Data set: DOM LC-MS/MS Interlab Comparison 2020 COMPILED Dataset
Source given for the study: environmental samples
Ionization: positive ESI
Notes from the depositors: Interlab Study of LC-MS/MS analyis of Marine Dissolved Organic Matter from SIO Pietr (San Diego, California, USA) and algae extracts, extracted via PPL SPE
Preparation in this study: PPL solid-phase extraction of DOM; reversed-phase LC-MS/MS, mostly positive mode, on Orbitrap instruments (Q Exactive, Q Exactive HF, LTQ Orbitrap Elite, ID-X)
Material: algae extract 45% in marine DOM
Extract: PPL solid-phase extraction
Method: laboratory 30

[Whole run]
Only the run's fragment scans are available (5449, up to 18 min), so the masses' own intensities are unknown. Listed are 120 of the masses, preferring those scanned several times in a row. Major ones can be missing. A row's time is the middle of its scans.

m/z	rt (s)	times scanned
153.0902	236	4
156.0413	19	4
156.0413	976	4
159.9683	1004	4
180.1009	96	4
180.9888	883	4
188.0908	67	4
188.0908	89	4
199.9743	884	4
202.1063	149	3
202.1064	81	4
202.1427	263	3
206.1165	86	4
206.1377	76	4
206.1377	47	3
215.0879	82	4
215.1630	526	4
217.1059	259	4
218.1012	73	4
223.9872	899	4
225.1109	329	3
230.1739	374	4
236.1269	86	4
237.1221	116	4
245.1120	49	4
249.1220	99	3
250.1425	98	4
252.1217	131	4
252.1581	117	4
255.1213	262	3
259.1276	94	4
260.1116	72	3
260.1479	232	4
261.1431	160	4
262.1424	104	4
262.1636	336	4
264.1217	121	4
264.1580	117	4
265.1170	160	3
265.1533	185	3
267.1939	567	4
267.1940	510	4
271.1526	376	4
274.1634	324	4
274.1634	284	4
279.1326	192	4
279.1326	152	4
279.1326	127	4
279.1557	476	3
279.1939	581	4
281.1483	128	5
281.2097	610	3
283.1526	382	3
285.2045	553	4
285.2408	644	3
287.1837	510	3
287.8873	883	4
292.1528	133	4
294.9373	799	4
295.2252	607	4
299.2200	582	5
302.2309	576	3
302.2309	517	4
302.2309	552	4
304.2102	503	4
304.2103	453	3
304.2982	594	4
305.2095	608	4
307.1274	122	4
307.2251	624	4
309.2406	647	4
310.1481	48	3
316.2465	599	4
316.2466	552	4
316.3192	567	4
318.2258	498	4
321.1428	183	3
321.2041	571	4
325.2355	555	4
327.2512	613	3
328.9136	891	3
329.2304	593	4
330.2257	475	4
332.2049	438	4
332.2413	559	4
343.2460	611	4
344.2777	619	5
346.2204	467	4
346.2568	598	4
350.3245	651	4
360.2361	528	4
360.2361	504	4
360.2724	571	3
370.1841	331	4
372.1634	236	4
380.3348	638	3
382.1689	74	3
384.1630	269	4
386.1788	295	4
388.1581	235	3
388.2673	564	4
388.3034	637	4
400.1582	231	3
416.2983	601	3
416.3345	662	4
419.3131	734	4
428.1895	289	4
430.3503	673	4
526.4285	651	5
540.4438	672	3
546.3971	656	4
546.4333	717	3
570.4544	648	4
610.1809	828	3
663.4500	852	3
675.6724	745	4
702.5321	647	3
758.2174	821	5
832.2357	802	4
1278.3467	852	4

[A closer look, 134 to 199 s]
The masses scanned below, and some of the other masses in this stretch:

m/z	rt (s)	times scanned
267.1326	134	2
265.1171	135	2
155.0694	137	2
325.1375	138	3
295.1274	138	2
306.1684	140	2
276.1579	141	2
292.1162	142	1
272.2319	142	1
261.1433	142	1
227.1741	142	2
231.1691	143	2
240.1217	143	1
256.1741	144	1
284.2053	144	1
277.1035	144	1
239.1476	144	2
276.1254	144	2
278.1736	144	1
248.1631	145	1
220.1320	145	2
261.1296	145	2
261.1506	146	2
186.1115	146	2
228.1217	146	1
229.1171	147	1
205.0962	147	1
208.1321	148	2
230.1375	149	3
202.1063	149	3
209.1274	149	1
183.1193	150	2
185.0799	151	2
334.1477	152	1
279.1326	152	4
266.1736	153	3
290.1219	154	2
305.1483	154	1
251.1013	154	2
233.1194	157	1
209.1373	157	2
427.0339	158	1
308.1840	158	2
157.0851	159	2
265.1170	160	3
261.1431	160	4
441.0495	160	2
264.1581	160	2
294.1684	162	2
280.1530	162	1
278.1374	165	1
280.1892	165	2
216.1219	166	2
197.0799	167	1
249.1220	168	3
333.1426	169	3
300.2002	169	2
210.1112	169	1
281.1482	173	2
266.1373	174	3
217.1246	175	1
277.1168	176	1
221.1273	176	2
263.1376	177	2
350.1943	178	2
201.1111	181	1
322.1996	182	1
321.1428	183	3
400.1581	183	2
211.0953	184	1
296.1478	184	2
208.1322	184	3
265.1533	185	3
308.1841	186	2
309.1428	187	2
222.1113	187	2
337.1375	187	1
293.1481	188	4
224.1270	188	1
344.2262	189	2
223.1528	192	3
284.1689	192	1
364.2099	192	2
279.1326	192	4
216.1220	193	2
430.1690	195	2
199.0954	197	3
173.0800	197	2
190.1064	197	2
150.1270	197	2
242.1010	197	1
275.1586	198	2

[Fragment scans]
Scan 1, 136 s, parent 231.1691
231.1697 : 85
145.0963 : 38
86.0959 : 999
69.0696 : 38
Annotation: Tentatively H-Ile-Val-OH, CCC(C)C(N)C(=O)NC(C(=O)O)C(C)C or a related isomer (C11H22N2O3, [M+H]+).
Structure candidates for C11H22N2O3 [M+H]+, most likely first: H-Ile-Val-OH, CCC(C)C(N)C(=O)NC(C(=O)O)C(C)C 0.41; Leucylvaline, CC(C)CC(N)C(=O)NC(C(=O)O)C(C)C 0.06; none of these 0.53
Fragment ions: 231.1697 = C11H23N2O3+ precursor; 86.0959 = C5H12N+

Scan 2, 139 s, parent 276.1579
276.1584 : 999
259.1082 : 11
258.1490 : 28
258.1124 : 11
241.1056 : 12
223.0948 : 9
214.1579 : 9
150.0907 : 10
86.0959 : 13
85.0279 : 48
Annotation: The ion is C16H22NO3+.
Fragment ions: 276.1584 = C16H22NO3+ precursor; 214.1579 = C15H20N+ loss of CH2O3; 150.0907 = C9H12NO+; 86.0959 = C5H12N+; 85.0279 = C4H5O2+

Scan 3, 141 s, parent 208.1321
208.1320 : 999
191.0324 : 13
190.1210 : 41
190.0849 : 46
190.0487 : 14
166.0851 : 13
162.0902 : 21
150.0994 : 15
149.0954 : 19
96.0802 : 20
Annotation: The ion is C12H18NO2+.
Fragment ions: 208.1320 = C12H18NO2+ precursor; 190.1210 = C12H16NO+ loss of H2O; 166.0851 = C9H12NO2+ loss of C3H6; 162.0902 = C10H12NO+ loss of C2H6O; 149.0954 = C10H13O+ loss of C2H5NO; 96.0802 = C6H10N+

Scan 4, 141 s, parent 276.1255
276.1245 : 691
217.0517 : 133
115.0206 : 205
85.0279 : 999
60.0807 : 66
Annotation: Ion formula probably C12H22NO4S+.
Fragment ions: 276.1245 = C12H22NO4S+ precursor; 217.0517 = C9H13O4S+ loss of C3H9N; 115.0206 = C5H7OS+; 85.0279 = C4H5O2+; 60.0807 = C3H10N+

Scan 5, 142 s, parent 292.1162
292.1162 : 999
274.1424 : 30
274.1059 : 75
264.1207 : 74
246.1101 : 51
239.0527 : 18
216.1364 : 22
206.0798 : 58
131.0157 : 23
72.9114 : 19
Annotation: The ion is C15H18NO5+.
Fragment ions: 292.1162 = C15H18NO5+ precursor; 274.1059 = C15H16NO4+ loss of H2O; 264.1207 = C14H18NO4+ loss of CO; 206.0798 = C11H12NO3+ loss of C4H6O2

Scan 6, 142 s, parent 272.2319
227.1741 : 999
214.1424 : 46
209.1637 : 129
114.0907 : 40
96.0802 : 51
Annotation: Neutral losses: C2H7N to 227.1741. Candidate ion formulas, none certain: C14H30N3O2+ 0.72. The first would be C14H29N3O2 as [M+H]+. Assuming C14H30N3O2+: assigned ions: 227.1741 C12H23N2O2+, 209.1637 C12H21N2O+, 114.0907 C6H12NO+, 96.0802 C6H10N+. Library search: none.

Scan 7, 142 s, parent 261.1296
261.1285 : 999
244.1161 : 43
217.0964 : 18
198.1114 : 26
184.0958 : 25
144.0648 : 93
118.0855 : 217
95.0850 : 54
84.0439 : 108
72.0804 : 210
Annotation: The ion is C10H22NaO6+. Another ion of the same compound would help confirm this.

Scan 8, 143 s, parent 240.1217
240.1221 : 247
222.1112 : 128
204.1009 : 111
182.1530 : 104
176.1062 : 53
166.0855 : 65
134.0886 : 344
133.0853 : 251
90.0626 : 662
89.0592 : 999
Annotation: C12H18NO4+; most likely C12H17NO4 as [M+H]+. No structure assigned.
Fragment ions: 240.1221 = C12H18NO4+ precursor; 222.1112 = C12H16NO3+ loss of H2O; 204.1009 = C12H14NO2+ loss of 2 H2O; 176.1062 = C11H14NO+ loss of CH2O2 + H2O; 166.0855 = C9H12NO2+ loss of C3H6O2; 133.0853 = C6H13O3+; 89.0592 = C4H9O2+

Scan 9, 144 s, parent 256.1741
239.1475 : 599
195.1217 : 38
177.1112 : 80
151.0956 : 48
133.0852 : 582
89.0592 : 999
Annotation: [M+NH4]+ of C10H22O6: pentaethylene glycol, OCCOCCOCCOCCOCCO. Class: Organooxygen compounds.
Structure candidates for C10H22O6 [M+NH4]+, most likely first: pentaethylene glycol, OCCOCCOCCOCCOCCO 0.91; none of these 0.09
Fragment ions: 239.1475 = C10H23O6+ loss of NH3; 177.1112 = C8H17O4+ (piece *CCOCCOCCOCCO); 151.0956 = C6H15O4+ (piece *OCCOCCOCCO); 133.0852 = C6H13O3+ (piece *CCOCCOCCO); 89.0592 = C4H9O2+ (piece *CCOCCO)

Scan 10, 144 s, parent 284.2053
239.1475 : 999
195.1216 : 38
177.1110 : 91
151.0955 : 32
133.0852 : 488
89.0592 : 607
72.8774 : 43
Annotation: [M+NH4]+ of C12H26O6; best candidate, uncertain: 3,6,9,12,15-Pentaoxaheptadecan-1-ol, CCOCCOCCOCCOCCOCCO.
Structure candidates for C12H26O6 [M+NH4]+, most likely first: 3,6,9,12,15-Pentaoxaheptadecan-1-ol, CCOCCOCCOCCOCCOCCO 0.54; none of these 0.46
Fragment ions: 239.1475 = C10H23O6+ loss of C2H7N; 133.0852 = C6H13O3+; 89.0592 = C4H9O2+

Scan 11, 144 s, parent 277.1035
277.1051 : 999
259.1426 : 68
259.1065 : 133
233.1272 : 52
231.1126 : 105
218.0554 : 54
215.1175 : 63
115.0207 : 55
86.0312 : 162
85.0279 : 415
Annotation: Elutes with scan 9, and together they fit one molecule, C10H22O6, as [M+NH4]+ there and [M+K]+ here. From this scan alone: Low-mass fragments fit 85.0279 C4H5O2+. No confident formula. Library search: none.

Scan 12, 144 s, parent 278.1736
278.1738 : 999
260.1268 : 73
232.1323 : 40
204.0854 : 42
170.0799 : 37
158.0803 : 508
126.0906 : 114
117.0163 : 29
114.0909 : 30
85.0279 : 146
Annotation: Ion formula probably C16H24NO3+.
Fragment ions: 278.1738 = C16H24NO3+ precursor; 232.1323 = C14H18NO2+ loss of C2H6O; 170.0799 = C8H12NO3+; 158.0803 = C7H12NO3+; 126.0906 = C7H12NO+; 114.0909 = C6H12NO+; 85.0279 = C4H5O2+

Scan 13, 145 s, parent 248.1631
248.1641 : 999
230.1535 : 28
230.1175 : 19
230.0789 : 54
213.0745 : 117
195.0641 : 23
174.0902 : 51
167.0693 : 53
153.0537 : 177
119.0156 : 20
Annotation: The ion is C15H22NO2+. This scan alone may not settle the call.

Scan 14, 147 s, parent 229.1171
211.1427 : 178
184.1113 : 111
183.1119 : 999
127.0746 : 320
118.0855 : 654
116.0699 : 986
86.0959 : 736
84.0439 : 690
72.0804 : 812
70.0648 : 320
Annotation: Tentative: Pyroglutamylvaline (C10H16N2O4, [M+H]+), CC(C)C(NC(=O)C1CCC(=O)N1)C(=O)O, or a close isomer.
Fragment ions: 183.1119 = C9H15N2O2+ loss of CH2O2; 118.0855 = C5H12NO2+; 116.0699 = C5H10NO2+; 86.0959 = C5H12N+; 84.0439 = C4H6NO+; 72.0804 = C4H10N+; 70.0648 = C4H8N+

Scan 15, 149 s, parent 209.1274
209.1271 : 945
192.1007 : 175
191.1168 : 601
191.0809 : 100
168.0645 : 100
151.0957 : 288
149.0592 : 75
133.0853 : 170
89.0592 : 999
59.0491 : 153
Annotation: The ion is C11H17N2O2+.
Fragment ions: 209.1271 = C11H17N2O2+ precursor; 192.1007 = C11H14NO2+ loss of NH3; 191.1168 = C11H15N2O+ loss of H2O; 149.0592 = C9H9O2+ loss of C2H8N2; 59.0491 = C3H7O+

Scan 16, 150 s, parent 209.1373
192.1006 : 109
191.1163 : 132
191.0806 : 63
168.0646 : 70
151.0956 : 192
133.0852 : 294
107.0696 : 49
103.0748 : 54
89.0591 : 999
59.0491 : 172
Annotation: C9H21O5+; most likely C9H20O5 as [M+H]+. No structure assigned.
Structure candidates for C9H20O5 [M+H]+, most likely first: 2-[2-[2-(2-hydroxyethoxy)ethoxy]ethoxy]propan-1-ol, CC(CO)OCCOCCOCCO (in silico) 0.05; 1-[2-[2-(2-hydroxyethoxy)ethoxy]ethoxy]propan-1-ol, CCC(O)OCCOCCOCCO 0.05; 3-[2-[2-(2-hydroxyethoxy)ethoxy]ethoxy]propan-1-ol, OCCCOCCOCCOCCO (in silico) 0.03; none of these 0.87
Fragment ions: 151.0956 = C6H15O4+ loss of C3H6O; 133.0852 = C6H13O3+ loss of C3H8O2; 107.0696 = C4H11O3+; 103.0748 = C5H11O2+; 89.0591 = C4H9O2+; 59.0491 = C3H7O+

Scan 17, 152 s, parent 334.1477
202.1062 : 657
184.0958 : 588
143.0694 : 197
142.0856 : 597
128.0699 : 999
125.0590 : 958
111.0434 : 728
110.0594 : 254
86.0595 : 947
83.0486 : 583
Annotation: The ion is C14H24NO8+.
Fragment ions: 202.1062 = C9H16NO4+; 184.0958 = C9H14NO3+; 143.0694 = C7H11O3+; 125.0590 = C7H9O2+; 111.0434 = C6H7O2+; 83.0486 = C5H7O+

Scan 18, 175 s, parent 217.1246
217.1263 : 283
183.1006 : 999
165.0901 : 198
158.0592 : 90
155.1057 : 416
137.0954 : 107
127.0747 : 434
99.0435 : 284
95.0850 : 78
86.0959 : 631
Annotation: Low-mass fragments fit 155.1057 C9H15O2+, 127.0747 C7H11O2+, 99.0435 C5H7O2+, 95.0850 C7H11+. No confident formula. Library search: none.

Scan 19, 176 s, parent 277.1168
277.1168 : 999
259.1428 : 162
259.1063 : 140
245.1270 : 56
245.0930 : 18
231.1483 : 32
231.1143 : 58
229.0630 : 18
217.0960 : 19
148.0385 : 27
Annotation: The ion is C14H17N2O4+.

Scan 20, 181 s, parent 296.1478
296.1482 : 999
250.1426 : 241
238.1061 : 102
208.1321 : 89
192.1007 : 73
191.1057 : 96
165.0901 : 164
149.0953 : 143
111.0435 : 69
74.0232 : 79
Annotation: C15H22NO5+; most likely C15H21NO5 as [M+H]+. No structure assigned.
Fragment ions: 296.1482 = C15H22NO5+ precursor; 250.1426 = C14H20NO3+ loss of CH2O2; 238.1061 = C12H16NO4+ loss of C3H6O; 208.1321 = C12H18NO2+ loss of C3H4O3; 192.1007 = C11H14NO2+; 191.1057 = C12H15O2+; 165.0901 = C10H13O2+; 149.0953 = C10H13O+; 111.0435 = C6H7O2+; 74.0232 = C2H4NO2+

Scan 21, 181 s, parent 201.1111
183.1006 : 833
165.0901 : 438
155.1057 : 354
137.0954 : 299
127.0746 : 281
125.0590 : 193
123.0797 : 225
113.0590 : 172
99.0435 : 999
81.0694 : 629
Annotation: C10H17O4+; most likely C10H16O4 as [M+H]+. No structure assigned.
Structure candidates for C10H16O4 [M+H]+, most likely first: 6,9-dioxo-decanoic acid, CC(=O)CCC(=O)CCCCC(=O)O 0.28; none of these 0.72
Fragment ions: 183.1006 = C10H15O3+ loss of H2O; 165.0901 = C10H13O2+ loss of 2 H2O; 155.1057 = C9H15O2+ loss of CH2O2; 137.0954 = C9H13O+ loss of CH2O2 + H2O; 127.0746 = C7H11O2+ loss of C3H6O2; 125.0590 = C7H9O2+ loss of C3H8O2; 123.0797 = C8H11O+ loss of C2H6O3; 113.0590 = C6H9O2+ loss of C4H8O2; 99.0435 = C5H7O2+; 81.0694 = C6H9+

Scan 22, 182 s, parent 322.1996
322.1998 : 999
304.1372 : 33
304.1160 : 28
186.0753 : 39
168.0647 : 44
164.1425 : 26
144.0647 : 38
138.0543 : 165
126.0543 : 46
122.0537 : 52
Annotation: The ion is C18H28NO4+.
Fragment ions: 322.1998 = C18H28NO4+ precursor; 186.0753 = C8H12NO4+; 168.0647 = C8H10NO3+; 164.1425 = C11H18N+; 144.0647 = C6H10NO3+; 138.0543 = C7H8NO2+; 126.0543 = C6H8NO2+

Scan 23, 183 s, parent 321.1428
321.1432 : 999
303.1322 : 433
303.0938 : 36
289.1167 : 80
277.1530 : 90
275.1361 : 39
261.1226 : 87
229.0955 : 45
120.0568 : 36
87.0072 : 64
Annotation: The ion is C16H21N2O5+.
Fragment ions: 321.1432 = C16H21N2O5+ precursor; 303.1322 = C16H19N2O4+ loss of H2O; 289.1167 = C15H17N2O4+ loss of CH4O; 277.1530 = C15H21N2O3+ loss of CO2; 261.1226 = C14H17N2O3+ loss of C2H4O2; 229.0955 = C13H13N2O2+ loss of C3H8O3; 87.0072 = C3H3O3+

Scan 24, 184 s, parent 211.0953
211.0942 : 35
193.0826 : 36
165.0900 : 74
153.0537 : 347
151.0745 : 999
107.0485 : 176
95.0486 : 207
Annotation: The ion is C11H15O4+.
Fragment ions: 211.0942 = C11H15O4+ precursor; 165.0900 = C10H13O2+ loss of CH2O2; 153.0537 = C8H9O3+ loss of C3H6O; 151.0745 = C9H11O2+ loss of C2H4O2; 107.0485 = C7H7O+; 95.0486 = C6H7O+

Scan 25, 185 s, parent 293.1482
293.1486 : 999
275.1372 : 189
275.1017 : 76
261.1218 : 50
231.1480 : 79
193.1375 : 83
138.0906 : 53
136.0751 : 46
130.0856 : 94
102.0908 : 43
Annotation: The ion is C15H21N2O4+.
Fragment ions: 293.1486 = C15H21N2O4+ precursor; 275.1372 = C15H19N2O3+ loss of H2O; 261.1218 = C14H17N2O3+ loss of CH4O; 231.1480 = C14H19N2O+ loss of CH2O3; 138.0906 = C8H12NO+; 136.0751 = C8H10NO+; 130.0856 = C6H12NO2+; 102.0908 = C5H12NO+

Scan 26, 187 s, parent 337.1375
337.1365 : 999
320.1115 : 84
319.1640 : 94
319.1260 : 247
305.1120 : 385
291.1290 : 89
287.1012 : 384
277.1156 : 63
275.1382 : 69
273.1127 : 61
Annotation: The ion is C16H21N2O6+.
Fragment ions: 337.1365 = C16H21N2O6+ precursor; 320.1115 = C16H18NO6+ loss of NH3; 305.1120 = C15H17N2O5+ loss of CH4O; 287.1012 = C15H15N2O4+; 275.1382 = C15H19N2O3+ loss of CH2O3

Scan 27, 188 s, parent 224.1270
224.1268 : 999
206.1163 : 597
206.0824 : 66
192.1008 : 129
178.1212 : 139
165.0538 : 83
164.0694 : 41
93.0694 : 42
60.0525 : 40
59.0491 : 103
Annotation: The ion is C12H18NO3+.
Fragment ions: 224.1268 = C12H18NO3+ precursor; 206.1163 = C12H16NO2+ loss of H2O; 192.1008 = C11H14NO2+ loss of CH4O; 178.1212 = C11H16NO+ loss of CH2O2; 165.0538 = C9H9O3+ loss of C3H9N; 164.0694 = C9H10NO2+ loss of C3H8O; 93.0694 = C7H9+; 59.0491 = C3H7O+

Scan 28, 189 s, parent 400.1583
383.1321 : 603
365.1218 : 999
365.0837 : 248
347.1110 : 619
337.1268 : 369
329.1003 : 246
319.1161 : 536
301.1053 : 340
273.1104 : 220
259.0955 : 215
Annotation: C18H26NO9+; most likely C18H22O9 as [M+NH4]+. No structure assigned.
Fragment ions: 383.1321 = C18H23O9+ loss of NH3; 365.1218 = C18H21O8+ loss of H2O + NH3; 347.1110 = C18H19O7+ loss of 2 H2O + NH3; 337.1268 = C17H21O7+ loss of CH5NO2; 329.1003 = C18H17O6+; 319.1161 = C17H19O6+; 301.1053 = C17H17O5+; 273.1104 = C16H17O4+; 259.0955 = C15H15O4+

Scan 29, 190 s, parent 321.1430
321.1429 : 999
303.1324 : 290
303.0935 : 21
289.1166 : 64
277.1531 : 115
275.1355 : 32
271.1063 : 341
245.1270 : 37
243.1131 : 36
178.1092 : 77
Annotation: C16H21N2O5+; most likely C16H20N2O5 as [M+H]+. No structure assigned.
Fragment ions: 321.1429 = C16H21N2O5+ precursor; 303.1324 = C16H19N2O4+ loss of H2O; 289.1166 = C15H17N2O4+ loss of CH4O; 277.1531 = C15H21N2O3+ loss of CO2; 271.1063 = C15H15N2O3+; 245.1270 = C14H17N2O2+ loss of C2H4O3; 178.1092 = C10H14N2O+•

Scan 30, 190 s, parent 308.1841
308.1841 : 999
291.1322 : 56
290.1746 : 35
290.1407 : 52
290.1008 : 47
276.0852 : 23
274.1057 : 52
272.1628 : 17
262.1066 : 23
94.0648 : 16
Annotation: Ion formula probably C17H26NO4+. This scan alone may not settle the call.

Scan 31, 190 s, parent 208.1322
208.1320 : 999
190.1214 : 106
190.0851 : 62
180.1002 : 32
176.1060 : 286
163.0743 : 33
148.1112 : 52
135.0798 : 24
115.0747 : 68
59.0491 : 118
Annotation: The ion is C12H18NO2+.
Fragment ions: 208.1320 = C12H18NO2+ precursor; 190.1214 = C12H16NO+ loss of H2O; 180.1002 = C10H14NO2+ loss of C2H4; 176.1060 = C11H14NO+ loss of CH4O; 163.0743 = C10H11O2+ loss of C2H7N; 148.1112 = C10H14N+ loss of C2H4O2; 135.0798 = C9H11O+ loss of C3H7NO; 115.0747 = C6H11O2+ loss of C6H7N; 59.0491 = C3H7O+

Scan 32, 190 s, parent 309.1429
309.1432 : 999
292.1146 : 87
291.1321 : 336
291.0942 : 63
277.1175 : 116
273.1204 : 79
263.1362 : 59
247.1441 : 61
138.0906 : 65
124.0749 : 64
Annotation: The ion is C15H21N2O5+.
Fragment ions: 309.1432 = C15H21N2O5+ precursor; 291.1321 = C15H19N2O4+ loss of H2O; 277.1175 = C14H17N2O4+ loss of CH4O; 138.0906 = C8H12NO+; 124.0749 = C7H10NO+

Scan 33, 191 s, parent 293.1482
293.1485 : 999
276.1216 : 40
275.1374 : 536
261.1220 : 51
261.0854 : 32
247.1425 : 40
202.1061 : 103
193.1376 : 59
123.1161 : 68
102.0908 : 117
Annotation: The ion is C15H21N2O4+.
Fragment ions: 293.1485 = C15H21N2O4+ precursor; 276.1216 = C15H18NO4+ loss of NH3; 275.1374 = C15H19N2O3+ loss of H2O; 261.1220 = C14H17N2O3+ loss of CH4O; 247.1425 = C14H19N2O2+ loss of CH2O2; 202.1061 = C9H16NO4+ loss of C6H5N; 123.1161 = C9H15+; 102.0908 = C5H12NO+

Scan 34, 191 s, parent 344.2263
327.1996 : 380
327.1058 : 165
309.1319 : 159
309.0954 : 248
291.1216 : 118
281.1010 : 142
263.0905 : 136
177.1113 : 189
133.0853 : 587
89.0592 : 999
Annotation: [M+NH4]+ of C14H30O8; probably heptaethylene glycol, OCCOCCOCCOCCOCCOCCOCCO or a near isomer.
Structure candidates for C14H30O8 [M+NH4]+, most likely first: heptaethylene glycol, OCCOCCOCCOCCOCCOCCOCCO 0.14; none of these 0.86
Fragment ions: 327.1996 = C14H31O8+ loss of NH3; 177.1113 = C8H17O4+; 133.0853 = C6H13O3+; 89.0592 = C4H9O2+

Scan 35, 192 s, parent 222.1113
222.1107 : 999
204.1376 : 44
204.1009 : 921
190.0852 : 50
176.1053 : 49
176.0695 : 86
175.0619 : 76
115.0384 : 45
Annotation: The ion is C12H16NO3+.
Fragment ions: 222.1107 = C12H16NO3+ precursor; 204.1009 = C12H14NO2+ loss of H2O; 190.0852 = C11H12NO2+ loss of CH4O; 176.1053 = C11H14NO+ loss of CH2O2; 176.0695 = C10H10NO2+ loss of C2H6O; 115.0384 = C5H7O3+

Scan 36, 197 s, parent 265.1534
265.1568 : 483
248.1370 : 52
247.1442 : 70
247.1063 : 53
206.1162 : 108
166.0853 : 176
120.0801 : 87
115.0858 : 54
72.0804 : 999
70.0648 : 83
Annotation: The ion is C14H21N2O3+.
Fragment ions: 206.1162 = C12H16NO2+ loss of C2H5NO; 166.0853 = C9H12NO2+ loss of C5H9NO; 120.0801 = C8H10N+; 115.0858 = C5H11N2O+; 72.0804 = C4H10N+; 70.0648 = C4H8N+

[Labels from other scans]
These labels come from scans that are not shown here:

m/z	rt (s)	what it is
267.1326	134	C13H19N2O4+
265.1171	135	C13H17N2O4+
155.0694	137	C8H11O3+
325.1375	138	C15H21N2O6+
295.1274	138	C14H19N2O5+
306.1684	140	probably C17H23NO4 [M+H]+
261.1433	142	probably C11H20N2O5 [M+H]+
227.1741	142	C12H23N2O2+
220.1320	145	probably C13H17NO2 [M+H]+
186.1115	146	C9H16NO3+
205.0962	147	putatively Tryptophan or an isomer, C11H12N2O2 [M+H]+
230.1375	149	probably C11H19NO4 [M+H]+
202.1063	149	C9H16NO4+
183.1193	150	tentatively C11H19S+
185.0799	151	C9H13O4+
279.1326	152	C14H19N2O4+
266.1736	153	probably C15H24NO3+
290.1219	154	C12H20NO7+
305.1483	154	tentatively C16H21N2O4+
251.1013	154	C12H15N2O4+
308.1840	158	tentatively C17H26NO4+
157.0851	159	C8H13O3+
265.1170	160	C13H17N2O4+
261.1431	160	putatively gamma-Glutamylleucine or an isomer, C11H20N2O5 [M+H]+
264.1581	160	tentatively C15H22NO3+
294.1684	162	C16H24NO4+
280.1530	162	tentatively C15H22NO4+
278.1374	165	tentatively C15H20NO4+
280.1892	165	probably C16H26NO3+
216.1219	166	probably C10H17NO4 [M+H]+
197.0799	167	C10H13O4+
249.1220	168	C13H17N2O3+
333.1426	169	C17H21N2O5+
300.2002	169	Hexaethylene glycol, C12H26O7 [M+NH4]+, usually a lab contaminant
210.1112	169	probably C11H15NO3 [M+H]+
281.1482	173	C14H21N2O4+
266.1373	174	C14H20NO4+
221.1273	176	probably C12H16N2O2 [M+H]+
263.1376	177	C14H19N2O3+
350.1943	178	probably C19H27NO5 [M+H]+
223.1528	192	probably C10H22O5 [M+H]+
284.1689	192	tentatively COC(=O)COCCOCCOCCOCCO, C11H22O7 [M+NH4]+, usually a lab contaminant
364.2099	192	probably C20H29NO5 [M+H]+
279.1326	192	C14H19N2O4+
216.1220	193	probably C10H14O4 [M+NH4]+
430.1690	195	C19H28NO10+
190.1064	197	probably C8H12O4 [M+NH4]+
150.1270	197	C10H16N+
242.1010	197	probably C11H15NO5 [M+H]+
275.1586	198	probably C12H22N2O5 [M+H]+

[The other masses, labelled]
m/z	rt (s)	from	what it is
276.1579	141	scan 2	C16H22NO3+
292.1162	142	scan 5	C15H18NO5+
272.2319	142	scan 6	not assigned
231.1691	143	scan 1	tentatively H-Ile-Val-OH or an isomer, C11H22N2O3 [M+H]+
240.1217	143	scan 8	probably C12H17NO4 [M+H]+
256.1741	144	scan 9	pentaethylene glycol, C10H22O6 [M+NH4]+, usually a lab contaminant
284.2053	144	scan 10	tentatively 3,6,9,12,15-Pentaoxaheptadecan-1-ol, C12H26O6 [M+NH4]+, usually a lab contaminant
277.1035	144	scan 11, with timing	probably [M+K]+ of the molecule that gives 256.1741 (pentaethylene glycol), usually a lab contaminant
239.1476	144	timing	probably [M+H]+ of the molecule that gives 256.1741 (pentaethylene glycol), usually a lab contaminant
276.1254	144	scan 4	tentatively C12H22NO4S+
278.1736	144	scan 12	tentatively C16H24NO3+
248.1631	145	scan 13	probably C15H22NO2+
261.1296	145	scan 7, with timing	probably [M+Na]+ of the molecule that gives 256.1741 (pentaethylene glycol), usually a lab contaminant
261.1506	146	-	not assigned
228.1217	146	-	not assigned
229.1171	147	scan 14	tentatively Pyroglutamylvaline or an isomer, C10H16N2O4 [M+H]+
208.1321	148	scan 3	C12H18NO2+
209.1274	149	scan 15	C11H17N2O2+
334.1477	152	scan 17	C14H24NO8+
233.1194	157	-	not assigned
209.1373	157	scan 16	probably C9H20O5 [M+H]+
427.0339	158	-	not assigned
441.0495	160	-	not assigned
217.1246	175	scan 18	not assigned
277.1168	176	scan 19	probably C14H17N2O4+
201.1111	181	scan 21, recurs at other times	probably C10H16O4 [M+H]+ (perhaps background, or a peak's tail)
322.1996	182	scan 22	C18H28NO4+
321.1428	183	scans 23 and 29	probably C16H20N2O5 [M+H]+
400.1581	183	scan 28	probably C18H22O9 [M+NH4]+
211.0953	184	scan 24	C11H15O4+
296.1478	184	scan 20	probably C15H21NO5 [M+H]+
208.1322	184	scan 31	C12H18NO2+
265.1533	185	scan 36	C14H21N2O3+
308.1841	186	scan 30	tentatively C17H26NO4+
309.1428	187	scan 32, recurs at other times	C15H21N2O5+ (perhaps background, or a peak's tail)
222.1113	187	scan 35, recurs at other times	C12H16NO3+ (perhaps background, or a peak's tail)
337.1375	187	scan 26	C16H21N2O6+
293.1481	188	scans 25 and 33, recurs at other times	C15H21N2O4+ (perhaps background, or a peak's tail)
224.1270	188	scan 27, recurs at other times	C12H18NO3+ (perhaps background, or a peak's tail)
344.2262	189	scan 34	likely heptaethylene glycol or an isomer, C14H30O8 [M+NH4]+, usually a lab contaminant
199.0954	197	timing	probably [M+H]+ of the molecule that gives 216.1220 (C10H14O4)
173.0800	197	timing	probably [M+H]+ of the molecule that gives 190.1064 (C8H12O4)

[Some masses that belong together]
- At 144 s, 4 masses probably come from one molecule, pentaethylene glycol (C10H22O6), usually a lab contaminant: 256.1741 [M+NH4]+, 239.1476 [M+H]+, 261.1296 [M+Na]+ and 277.1035 [M+K]+.
- At 193 s, 2 masses probably come from one molecule, C10H14O4: 216.1220 [M+NH4]+ and 199.0954 [M+H]+.
- At 197 s, 2 masses probably come from one molecule, C8H12O4: 190.1064 [M+NH4]+ and 173.0800 [M+H]+.